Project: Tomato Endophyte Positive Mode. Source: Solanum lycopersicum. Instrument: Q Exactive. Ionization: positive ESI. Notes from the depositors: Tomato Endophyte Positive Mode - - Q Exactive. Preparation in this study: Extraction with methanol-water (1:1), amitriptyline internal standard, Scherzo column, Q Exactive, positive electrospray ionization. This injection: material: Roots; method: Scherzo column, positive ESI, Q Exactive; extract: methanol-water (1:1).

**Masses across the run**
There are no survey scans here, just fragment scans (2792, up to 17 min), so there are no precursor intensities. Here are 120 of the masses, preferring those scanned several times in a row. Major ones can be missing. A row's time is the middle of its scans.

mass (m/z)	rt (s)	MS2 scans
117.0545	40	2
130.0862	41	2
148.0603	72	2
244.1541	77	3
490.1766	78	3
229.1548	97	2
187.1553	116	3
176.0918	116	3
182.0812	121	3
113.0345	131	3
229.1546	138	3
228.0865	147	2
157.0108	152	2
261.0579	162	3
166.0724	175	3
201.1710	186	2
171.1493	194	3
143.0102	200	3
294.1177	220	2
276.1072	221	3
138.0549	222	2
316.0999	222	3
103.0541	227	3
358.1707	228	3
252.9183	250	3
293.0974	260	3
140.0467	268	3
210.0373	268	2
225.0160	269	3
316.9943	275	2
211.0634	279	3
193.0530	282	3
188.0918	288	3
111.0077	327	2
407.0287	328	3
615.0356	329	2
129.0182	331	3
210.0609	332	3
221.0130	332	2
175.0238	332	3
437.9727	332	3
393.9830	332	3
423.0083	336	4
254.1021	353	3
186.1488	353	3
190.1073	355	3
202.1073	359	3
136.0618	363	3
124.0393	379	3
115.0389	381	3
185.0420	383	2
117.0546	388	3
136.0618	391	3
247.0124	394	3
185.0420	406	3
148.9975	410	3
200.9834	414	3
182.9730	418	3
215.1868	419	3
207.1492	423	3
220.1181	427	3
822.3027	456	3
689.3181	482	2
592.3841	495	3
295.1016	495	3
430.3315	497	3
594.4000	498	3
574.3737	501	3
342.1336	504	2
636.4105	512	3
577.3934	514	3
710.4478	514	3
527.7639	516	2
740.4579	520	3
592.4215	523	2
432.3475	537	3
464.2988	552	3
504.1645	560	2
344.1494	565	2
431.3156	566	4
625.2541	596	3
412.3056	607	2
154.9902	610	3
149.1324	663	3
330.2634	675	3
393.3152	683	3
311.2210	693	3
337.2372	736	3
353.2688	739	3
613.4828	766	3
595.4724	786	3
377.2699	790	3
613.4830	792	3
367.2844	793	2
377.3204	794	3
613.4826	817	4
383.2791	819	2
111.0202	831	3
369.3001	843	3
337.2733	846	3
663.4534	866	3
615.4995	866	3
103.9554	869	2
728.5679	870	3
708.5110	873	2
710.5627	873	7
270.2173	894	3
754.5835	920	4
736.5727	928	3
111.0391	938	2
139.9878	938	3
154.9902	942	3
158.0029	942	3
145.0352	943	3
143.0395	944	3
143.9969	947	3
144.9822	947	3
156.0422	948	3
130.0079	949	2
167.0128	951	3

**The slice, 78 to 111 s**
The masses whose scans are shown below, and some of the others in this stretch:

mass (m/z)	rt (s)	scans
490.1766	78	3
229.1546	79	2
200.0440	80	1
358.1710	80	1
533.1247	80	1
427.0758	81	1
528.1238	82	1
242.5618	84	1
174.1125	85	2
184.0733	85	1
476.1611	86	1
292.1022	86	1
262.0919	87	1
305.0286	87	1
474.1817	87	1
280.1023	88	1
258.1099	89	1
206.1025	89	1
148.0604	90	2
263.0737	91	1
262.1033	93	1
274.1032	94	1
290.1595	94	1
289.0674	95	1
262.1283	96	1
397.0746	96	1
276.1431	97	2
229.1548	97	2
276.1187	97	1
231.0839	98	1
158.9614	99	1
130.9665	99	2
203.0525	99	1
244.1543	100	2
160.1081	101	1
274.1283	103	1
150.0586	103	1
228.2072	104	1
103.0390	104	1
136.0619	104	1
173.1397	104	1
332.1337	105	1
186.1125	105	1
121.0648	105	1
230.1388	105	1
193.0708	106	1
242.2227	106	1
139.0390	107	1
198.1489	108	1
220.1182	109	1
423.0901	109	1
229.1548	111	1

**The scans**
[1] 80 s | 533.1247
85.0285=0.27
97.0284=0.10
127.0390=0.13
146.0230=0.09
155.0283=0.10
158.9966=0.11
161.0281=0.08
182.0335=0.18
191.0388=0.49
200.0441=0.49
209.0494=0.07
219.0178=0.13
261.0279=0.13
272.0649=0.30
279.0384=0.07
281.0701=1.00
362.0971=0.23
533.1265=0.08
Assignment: By mass alone: 127.0390 C6H7O3+, 97.0284 C5H5O2+, 85.0285 C4H5O2+. No formula scored well. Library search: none.

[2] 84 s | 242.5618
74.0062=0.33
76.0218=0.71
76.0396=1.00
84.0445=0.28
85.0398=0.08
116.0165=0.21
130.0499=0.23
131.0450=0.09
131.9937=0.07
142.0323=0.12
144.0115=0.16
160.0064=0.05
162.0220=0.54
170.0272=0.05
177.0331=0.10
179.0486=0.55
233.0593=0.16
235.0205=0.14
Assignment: No formula scored well. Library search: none.

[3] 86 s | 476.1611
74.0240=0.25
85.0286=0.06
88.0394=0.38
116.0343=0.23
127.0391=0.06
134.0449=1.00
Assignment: By mass alone: 127.0391 C6H7O3+, 116.0343 C4H6NO3+, 88.0394 C3H6NO2+, 85.0286 C4H5O2+, 74.0240 C2H4NO2+. No formula scored well. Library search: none.

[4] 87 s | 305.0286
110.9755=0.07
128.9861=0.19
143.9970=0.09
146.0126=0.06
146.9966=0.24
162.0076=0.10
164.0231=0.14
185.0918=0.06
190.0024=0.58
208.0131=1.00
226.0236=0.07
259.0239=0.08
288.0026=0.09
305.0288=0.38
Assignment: Reads as metal adduct ion.

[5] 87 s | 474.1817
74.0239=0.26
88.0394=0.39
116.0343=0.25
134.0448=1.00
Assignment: By mass alone: 116.0343 C4H6NO3+, 88.0394 C3H6NO2+, 74.0239 C2H4NO2+. No formula scored well. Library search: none.

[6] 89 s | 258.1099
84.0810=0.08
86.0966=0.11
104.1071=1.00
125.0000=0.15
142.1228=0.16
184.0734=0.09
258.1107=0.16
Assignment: Formula candidates: C8H21NO6P+ 0.51; C10H21KNO4+ 0.37; C13H17NNaO3+ 0.10. Assuming C8H21NO6P+: assigned product ions: 184.0734 C5H15NO4P+, 125.0000 C2H6O4P+, 104.1071 C5H14NO+, 86.0966 C5H12N+, 84.0810 C5H10N+. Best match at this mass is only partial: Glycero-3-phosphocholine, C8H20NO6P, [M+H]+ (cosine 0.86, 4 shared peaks).

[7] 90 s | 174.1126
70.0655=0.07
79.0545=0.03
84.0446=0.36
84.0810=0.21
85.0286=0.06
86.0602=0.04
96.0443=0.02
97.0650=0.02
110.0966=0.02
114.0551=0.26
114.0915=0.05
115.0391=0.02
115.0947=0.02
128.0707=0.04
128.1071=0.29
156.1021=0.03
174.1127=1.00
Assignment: C8H16NO3+; most likely C8H15NO3 as [M+H]+. No structure assigned.
Fragment ions: 70.0655: C4H8N+ loss of C4H8O3; 79.0545: C6H7+; 84.0446: C4H6NO+ loss of C4H10O2; 84.0810: C5H10N+ loss of C3H6O3; 85.0286: C4H5O2+ loss of C4H11NO; 86.0602: C4H8NO+ loss of C4H8O2; 96.0443: C5H6NO+; 97.0650: C6H9O+ loss of C2H7NO2; 110.0966: C7H12N+ loss of CH2O2 + H2O; 114.0551: C5H8NO2+ loss of C3H8O; 114.0915: C6H12NO+ loss of C2H4O2; 115.0391: C5H7O3+ loss of C3H9N; 128.0707: C6H10NO2+ loss of C2H6O; 128.1071: C7H14NO+ loss of CH2O2; 156.1021: C8H14NO2+ loss of H2O; 174.1127: C8H16NO3+ (precursor)

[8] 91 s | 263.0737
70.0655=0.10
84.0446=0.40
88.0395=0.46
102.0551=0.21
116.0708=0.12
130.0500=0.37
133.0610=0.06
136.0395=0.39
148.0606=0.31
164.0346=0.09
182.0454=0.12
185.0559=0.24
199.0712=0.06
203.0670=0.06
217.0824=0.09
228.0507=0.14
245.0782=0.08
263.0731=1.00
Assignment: By mass alone: 130.0500 C5H8NO3+, 116.0708 C5H10NO2+, 102.0551 C4H8NO2+, 88.0395 C3H6NO2+, 84.0446 C4H6NO+, 70.0655 C4H8N+. No formula scored well. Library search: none.

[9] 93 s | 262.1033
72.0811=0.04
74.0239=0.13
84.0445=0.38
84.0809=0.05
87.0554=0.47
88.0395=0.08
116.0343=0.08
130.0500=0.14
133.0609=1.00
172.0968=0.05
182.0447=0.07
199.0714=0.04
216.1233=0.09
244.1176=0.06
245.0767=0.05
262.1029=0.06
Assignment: Tentatively gamma-Glutamylasparagine, NC(=O)CC(NC(=O)CCC(N)C(=O)O)C(=O)O (C9H15N3O6, [M+H]+). Likely class: Carboxylic acids and derivatives.
Fragment ions: 72.0811: C4H10N+ loss of C5H6N2O6; 74.0239: C2H4NO2+ loss of C7H12N2O4; 84.0445: C4H6NO+ loss of C5H10N2O5; 84.0809: C5H10N+ loss of C4H6N2O6; 87.0554: C3H7N2O+ loss of C6H9NO5; 88.0395: C3H6NO2+ loss of C6H10N2O4; 116.0343: C4H6NO3+ loss of C5H10N2O3; 130.0500: C5H8NO3+ loss of C4H8N2O3; 133.0609: C4H9N2O3+ loss of C5H7NO3; 172.0968: C8H14NO3+ loss of CH2N2O3; 182.0447: C8H8NO4+; 199.0714: C8H11N2O4+ loss of CH5NO2; 245.0767: C9H13N2O6+ loss of NH3; 262.1029: C9H16N3O6+ (precursor)
Structure candidates for C9H15N3O6 [M+H]+, most likely first: gamma-Glutamylasparagine, NC(=O)CC(NC(=O)CCC(N)C(=O)O)C(=O)O 65%; glu-asn, NC(=O)CC(NC(=O)C(N)CCC(=O)O)C(=O)O 3%; not listed 32%

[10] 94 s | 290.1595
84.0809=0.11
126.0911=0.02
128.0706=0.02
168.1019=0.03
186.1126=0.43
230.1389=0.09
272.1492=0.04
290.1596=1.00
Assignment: Composition C13H24NO6+; not identified further.
Fragment ions: 84.0809: C5H10N+; 126.0911: C7H12NO+ loss of C6H12O5; 128.0706: C6H10NO2+ loss of C7H14O4; 168.1019: C9H14NO2+ loss of C4H10O4; 186.1126: C9H16NO3+ loss of C4H8O3; 230.1389: C11H20NO4+ loss of C2H4O2; 272.1492: C13H22NO5+ loss of H2O; 290.1596: C13H24NO6+ (precursor)

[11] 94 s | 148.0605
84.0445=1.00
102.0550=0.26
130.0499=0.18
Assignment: Composition C5H10NO4+; not identified further. Likely class: Carboxylic acids and derivatives.
Fragment ions: 84.0445: C4H6NO+ loss of CH2O2 + H2O; 102.0550: C4H8NO2+ loss of CH2O2; 130.0499: C5H8NO3+ loss of H2O

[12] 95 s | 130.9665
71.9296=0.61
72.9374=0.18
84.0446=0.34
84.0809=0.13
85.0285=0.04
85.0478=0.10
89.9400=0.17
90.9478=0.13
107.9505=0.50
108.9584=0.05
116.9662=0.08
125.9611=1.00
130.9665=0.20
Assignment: Reads as inorganic or metal-containing ion.

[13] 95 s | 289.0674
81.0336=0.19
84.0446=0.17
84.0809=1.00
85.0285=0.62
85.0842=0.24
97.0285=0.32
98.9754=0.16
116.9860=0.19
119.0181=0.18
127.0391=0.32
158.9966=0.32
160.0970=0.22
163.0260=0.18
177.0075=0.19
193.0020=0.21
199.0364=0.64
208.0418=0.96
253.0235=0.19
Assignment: By mass alone: 127.0391 C6H7O3+, 97.0285 C5H5O2+, 85.0285 C4H5O2+, 84.0809 C5H10N+, 84.0446 C4H6NO+, 81.0336 C5H5O+. Formula candidates: C11H17N2O3S2+ 0.15. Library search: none.

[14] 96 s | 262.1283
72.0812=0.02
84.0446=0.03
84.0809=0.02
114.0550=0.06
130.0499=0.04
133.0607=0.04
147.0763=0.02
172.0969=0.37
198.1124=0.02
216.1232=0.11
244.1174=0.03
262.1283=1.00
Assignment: C11H20NO6+; most likely C11H19NO6 as [M+H]+. No structure assigned.
Fragment ions: 72.0812: C4H10N+ loss of C7H10O6; 84.0446: C4H6NO+ loss of C7H14O5; 84.0809: C5H10N+ loss of C6H10O6; 114.0550: C5H8NO2+ loss of C6H12O4; 130.0499: C5H8NO3+ loss of C6H12O3; 172.0969: C8H14NO3+ loss of C3H6O3; 198.1124: C10H16NO3+ loss of CH2O2 + H2O; 216.1232: C10H18NO4+ loss of CH2O2; 244.1174: C11H18NO5+ loss of H2O; 262.1283: C11H20NO6+ (precursor)

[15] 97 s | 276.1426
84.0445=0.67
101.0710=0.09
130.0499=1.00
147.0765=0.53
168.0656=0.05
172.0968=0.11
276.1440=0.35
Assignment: C12H22NO6+; most likely C12H21NO6 as [M+H]+. No structure assigned.
Fragment ions: 84.0445: C4H6NO+ loss of C8H16O5; 130.0499: C5H8NO3+ loss of C7H14O3; 172.0968: C8H14NO3+ loss of C4H8O3; 276.1440: C12H22NO6+ (precursor)

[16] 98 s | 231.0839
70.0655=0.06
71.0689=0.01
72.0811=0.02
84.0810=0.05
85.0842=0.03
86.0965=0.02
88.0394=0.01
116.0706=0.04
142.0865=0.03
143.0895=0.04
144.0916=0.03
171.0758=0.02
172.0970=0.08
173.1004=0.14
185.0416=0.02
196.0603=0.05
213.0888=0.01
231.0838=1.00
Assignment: Losses from the precursor: C2H6O to 185.0416. By mass alone: 171.0758 C7H11N2O3+, 88.0394 C3H6NO2+, 84.0810 C5H10N+, 72.0811 C4H10N+, 70.0655 C4H8N+. No formula scored well. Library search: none.

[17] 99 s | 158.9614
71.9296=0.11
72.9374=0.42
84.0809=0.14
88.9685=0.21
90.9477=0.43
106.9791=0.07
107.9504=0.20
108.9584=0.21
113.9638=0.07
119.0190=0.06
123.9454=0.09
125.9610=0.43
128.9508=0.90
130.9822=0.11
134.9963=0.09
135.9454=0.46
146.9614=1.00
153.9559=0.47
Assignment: Reads as salt cluster ion.

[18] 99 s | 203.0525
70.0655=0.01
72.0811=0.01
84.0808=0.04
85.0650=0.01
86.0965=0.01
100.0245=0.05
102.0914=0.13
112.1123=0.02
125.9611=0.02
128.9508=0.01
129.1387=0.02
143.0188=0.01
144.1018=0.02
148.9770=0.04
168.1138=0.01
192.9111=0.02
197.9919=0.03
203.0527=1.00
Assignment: No formula scored well. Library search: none.

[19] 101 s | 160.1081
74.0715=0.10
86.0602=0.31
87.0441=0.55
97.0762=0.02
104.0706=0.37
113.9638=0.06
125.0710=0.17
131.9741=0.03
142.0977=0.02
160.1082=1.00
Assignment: Likely 4-[(N'-methylcarbamimidoyl)amino]butanoic acid, CN=C(N)NCCCC(=O)O (C6H13N3O2, [M+H]+).
Fragment ions: 86.0602: C4H8NO+ loss of C2H6N2O; 87.0441: C4H7O2+ loss of C2H7N3; 97.0762: C5H9N2+ loss of CH5NO2; 104.0706: C4H10NO2+ loss of C2H4N2; 125.0710: C6H9N2O+ loss of H2O + NH3; 142.0977: C6H12N3O+ loss of H2O; 160.1082: C6H14N3O2+ (precursor)
Structure candidates for C6H13N3O2 [M+H]+, most likely first: 4-[(N'-methylcarbamimidoyl)amino]butanoic acid, CN=C(N)NCCCC(=O)O 71%; not listed 29%

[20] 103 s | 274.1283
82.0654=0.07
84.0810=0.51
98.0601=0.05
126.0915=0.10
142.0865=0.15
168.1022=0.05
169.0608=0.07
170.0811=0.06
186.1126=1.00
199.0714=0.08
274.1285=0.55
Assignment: Tentative composition C12H20NO6+.
Fragment ions: 82.0654: C5H8N+ loss of C7H12O6; 84.0810: C5H10N+ loss of C7H10O6; 98.0601: C5H8NO+ loss of C7H12O5; 126.0915: C7H12NO+ loss of C5H8O5; 142.0865: C7H12NO2+ loss of C5H8O4; 168.1022: C9H14NO2+ loss of C3H6O4; 170.0811: C8H12NO3+ loss of C4H8O3; 186.1126: C9H16NO3+ loss of C3H4O3; 274.1285: C12H20NO6+ (precursor)

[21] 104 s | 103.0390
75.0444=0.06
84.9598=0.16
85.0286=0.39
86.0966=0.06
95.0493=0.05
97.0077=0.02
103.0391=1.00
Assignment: Losses from the precursor: H2O to 85.0286, CO to 75.0444. By mass alone: 85.0286 C4H5O2+, 75.0444 C3H7O2+. No formula scored well. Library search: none.

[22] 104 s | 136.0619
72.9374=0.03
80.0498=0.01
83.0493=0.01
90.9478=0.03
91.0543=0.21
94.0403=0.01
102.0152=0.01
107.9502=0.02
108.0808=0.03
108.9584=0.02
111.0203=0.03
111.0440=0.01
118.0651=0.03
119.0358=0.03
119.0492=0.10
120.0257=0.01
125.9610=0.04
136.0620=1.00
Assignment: Composition C5H6N5+; not identified further.

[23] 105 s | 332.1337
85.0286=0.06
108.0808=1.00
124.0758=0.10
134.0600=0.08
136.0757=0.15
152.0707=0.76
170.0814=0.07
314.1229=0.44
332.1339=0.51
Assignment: [M+H]+ of C14H21NO8; a weak lead is Pyridoxine + O-Hex, Cc1ncc(COC2OC(CO)C(O)C(O)C2O)c(CO)c1O or something close to it.
Fragment ions: 85.0286: C4H5O2+; 108.0808: C7H10N+; 124.0758: C7H10NO+; 134.0600: C8H8NO+ loss of C6H14O7; 136.0757: C8H10NO+ loss of C6H12O7; 152.0707: C8H10NO2+ loss of C6H12O6; 170.0814: C8H12NO3+ loss of C6H10O5; 314.1229: C14H20NO7+ loss of H2O; 332.1339: C14H22NO8+ (precursor)
Structure candidates for C14H21NO8 [M+H]+, most likely first: Pyridoxine + O-Hex, Cc1ncc(COC2OC(CO)C(O)C(O)C2O)c(CO)c1O 24%; Cc1ncc(COCC2OC(O)C(O)C(O)C2O)c(CO)c1O 6%; Cc1ncc(COC2(CO)OC(CO)C(O)C2O)c(CO)c1O 4%; not listed 66%

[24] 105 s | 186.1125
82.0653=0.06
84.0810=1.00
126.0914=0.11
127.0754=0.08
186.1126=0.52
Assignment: Composition C9H16NO3+; not identified further.
Fragment ions: 82.0653: C5H8N+ loss of C4H8O3; 84.0810: C5H10N+ loss of C4H6O3; 126.0914: C7H12NO+ loss of C2H4O2; 127.0754: C7H11O2+ loss of C2H5NO; 186.1126: C9H16NO3+ (precursor)

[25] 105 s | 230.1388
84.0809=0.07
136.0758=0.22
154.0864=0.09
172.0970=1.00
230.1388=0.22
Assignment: Composition C11H20NO4+; not identified further.
Fragment ions: 84.0809: C5H10N+ loss of C6H10O4; 136.0758: C8H10NO+; 154.0864: C8H12NO2+ loss of C3H8O2; 172.0970: C8H14NO3+ loss of C3H6O; 230.1388: C11H20NO4+ (precursor)

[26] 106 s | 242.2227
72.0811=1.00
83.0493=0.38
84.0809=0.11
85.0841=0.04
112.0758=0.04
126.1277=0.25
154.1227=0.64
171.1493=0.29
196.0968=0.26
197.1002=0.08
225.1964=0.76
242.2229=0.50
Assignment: C13H28N3O+; most likely C13H27N3O as [M+H]+. No structure assigned.
Fragment ions: 72.0811: C4H10N+ loss of C9H18N2O; 83.0493: C5H7O+ loss of C8H21N3; 84.0809: C5H10N+ loss of C8H18N2O; 112.0758: C6H10NO+ loss of C7H18N2; 126.1277: C8H16N+ loss of C5H12N2O; 154.1227: C9H16NO+ loss of C4H12N2; 171.1493: C9H19N2O+ loss of C4H9N; 225.1964: C13H25N2O+ loss of NH3; 242.2229: C13H28N3O+ (precursor)
Structure candidates for C13H27N3O [M+H]+, most likely first: CC=C(C)C(=O)NCCCCNCCCCN (in silico) 17%; CC(C)=CC(=O)NCCCCNCCCCN (in silico) 5%; not listed 78%

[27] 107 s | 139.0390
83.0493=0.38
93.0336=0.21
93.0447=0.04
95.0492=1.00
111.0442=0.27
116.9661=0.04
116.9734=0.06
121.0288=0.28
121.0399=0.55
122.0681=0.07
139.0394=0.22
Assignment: Composition C7H7O3+; not identified further. May be an in-source fragment.
Fragment ions: 83.0493: C5H7O+ loss of C2O2; 93.0336: C6H5O+ loss of CH2O2; 95.0492: C6H7O+ loss of CO2; 111.0442: C6H7O2+ loss of CO; 121.0288: C7H5O2+ loss of H2O; 139.0394: C7H7O3+ (precursor)

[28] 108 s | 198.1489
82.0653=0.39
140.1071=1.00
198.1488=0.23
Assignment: Composition C11H20NO2+; not identified further.
Fragment ions: 82.0653: C5H8N+ loss of C6H12O2; 140.1071: C8H14NO+ loss of C3H6O; 198.1488: C11H20NO2+ (precursor)

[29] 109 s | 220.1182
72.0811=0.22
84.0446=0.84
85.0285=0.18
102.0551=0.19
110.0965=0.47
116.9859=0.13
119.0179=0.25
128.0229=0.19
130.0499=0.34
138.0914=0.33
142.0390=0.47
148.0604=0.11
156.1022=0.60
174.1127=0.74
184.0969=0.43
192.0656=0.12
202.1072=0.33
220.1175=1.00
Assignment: C9H18NO5+; most likely C9H17NO5 as [M+H]+. No structure assigned. Likely class: Carboxylic acids and derivatives.
Fragment ions: 72.0811: C4H10N+ loss of C5H8O5; 84.0446: C4H6NO+ loss of C5H12O4; 85.0285: C4H5O2+ loss of C5H13NO3; 102.0551: C4H8NO2+ loss of C5H10O3; 110.0965: C7H12N+ loss of C2H6O5; 130.0499: C5H8NO3+ loss of C4H10O2; 138.0914: C8H12NO+; 148.0604: C5H10NO4+ loss of C4H8O; 156.1022: C8H14NO2+ loss of CH2O2 + H2O; 174.1127: C8H16NO3+ loss of CH2O2; 184.0969: C9H14NO3+ loss of 2 H2O; 202.1072: C9H16NO4+ loss of H2O; 220.1175: C9H18NO5+ (precursor)
Structure candidates for C9H17NO5 [M+H]+, most likely first: 2-(2-hydroxybutylamino)pentanedioic acid, CCC(O)CNC(CCC(=O)O)C(=O)O 16%; CC(O)C(C)NC(CCC(=O)O)C(=O)O (in silico) 7%; not listed 77%

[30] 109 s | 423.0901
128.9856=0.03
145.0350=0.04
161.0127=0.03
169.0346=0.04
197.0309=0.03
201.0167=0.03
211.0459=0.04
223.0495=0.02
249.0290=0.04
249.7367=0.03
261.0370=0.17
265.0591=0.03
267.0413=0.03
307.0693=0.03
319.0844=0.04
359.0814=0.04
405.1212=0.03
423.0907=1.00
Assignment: Losses from the precursor: C6H10O5 to 261.0370. No formula scored well. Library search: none.

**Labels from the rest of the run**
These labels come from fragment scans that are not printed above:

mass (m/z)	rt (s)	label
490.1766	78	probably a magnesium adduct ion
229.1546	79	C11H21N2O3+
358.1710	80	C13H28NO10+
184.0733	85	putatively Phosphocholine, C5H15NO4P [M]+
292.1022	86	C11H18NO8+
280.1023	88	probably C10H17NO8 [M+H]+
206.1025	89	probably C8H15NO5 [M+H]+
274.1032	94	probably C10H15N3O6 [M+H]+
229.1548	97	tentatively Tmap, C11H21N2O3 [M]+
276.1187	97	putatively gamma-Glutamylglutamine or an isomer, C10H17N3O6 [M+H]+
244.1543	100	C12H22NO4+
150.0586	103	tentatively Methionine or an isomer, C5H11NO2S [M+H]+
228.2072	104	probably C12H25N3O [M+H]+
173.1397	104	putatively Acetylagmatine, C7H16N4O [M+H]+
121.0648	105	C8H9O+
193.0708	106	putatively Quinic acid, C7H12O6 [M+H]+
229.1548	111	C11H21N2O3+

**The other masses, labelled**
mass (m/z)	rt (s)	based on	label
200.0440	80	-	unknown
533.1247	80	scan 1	unknown
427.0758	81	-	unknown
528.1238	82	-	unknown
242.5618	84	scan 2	unknown
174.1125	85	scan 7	probably C8H15NO3 [M+H]+
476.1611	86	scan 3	unknown
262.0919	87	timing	probably [M+H-H2O]+ of the molecule that gives 280.1023 (C10H17NO8)
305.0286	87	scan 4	probably a metal adduct ion
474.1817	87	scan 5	unknown
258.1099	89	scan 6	unknown
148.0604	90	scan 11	C5H10NO4+
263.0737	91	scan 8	unknown
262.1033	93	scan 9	tentatively gamma-Glutamylasparagine, C9H15N3O6 [M+H]+
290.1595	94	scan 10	C13H24NO6+
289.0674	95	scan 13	unknown
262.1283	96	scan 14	probably C11H19NO6 [M+H]+
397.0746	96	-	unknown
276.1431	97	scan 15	probably C12H21NO6 [M+H]+
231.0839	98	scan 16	unknown
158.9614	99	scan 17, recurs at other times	probably a salt cluster ion (perhaps background, or a peak's tail)
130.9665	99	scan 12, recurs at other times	probably an inorganic or metal-containing ion (perhaps background, or a peak's tail)
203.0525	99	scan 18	unknown
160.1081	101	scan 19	likely 4-[(N'-methylcarbamimidoyl)amino]butanoic acid, C6H13N3O2 [M+H]+
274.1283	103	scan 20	tentatively C12H20NO6+
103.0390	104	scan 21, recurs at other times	unknown (perhaps background, or a peak's tail)
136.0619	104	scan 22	probably C5H6N5+
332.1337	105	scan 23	tentatively Pyridoxine + O-Hex or an isomer, C14H21NO8 [M+H]+
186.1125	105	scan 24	C9H16NO3+
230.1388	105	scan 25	C11H20NO4+
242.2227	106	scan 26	probably C13H27N3O [M+H]+
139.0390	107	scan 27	C7H7O3+
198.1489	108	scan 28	C11H20NO2+
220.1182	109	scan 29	probably C9H17NO5 [M+H]+
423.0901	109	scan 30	unknown

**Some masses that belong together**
- At 88 s, 2 masses probably come from one molecule, C10H17NO8: 280.1023 [M+H]+ and 262.0919 [M+H-H2O]+.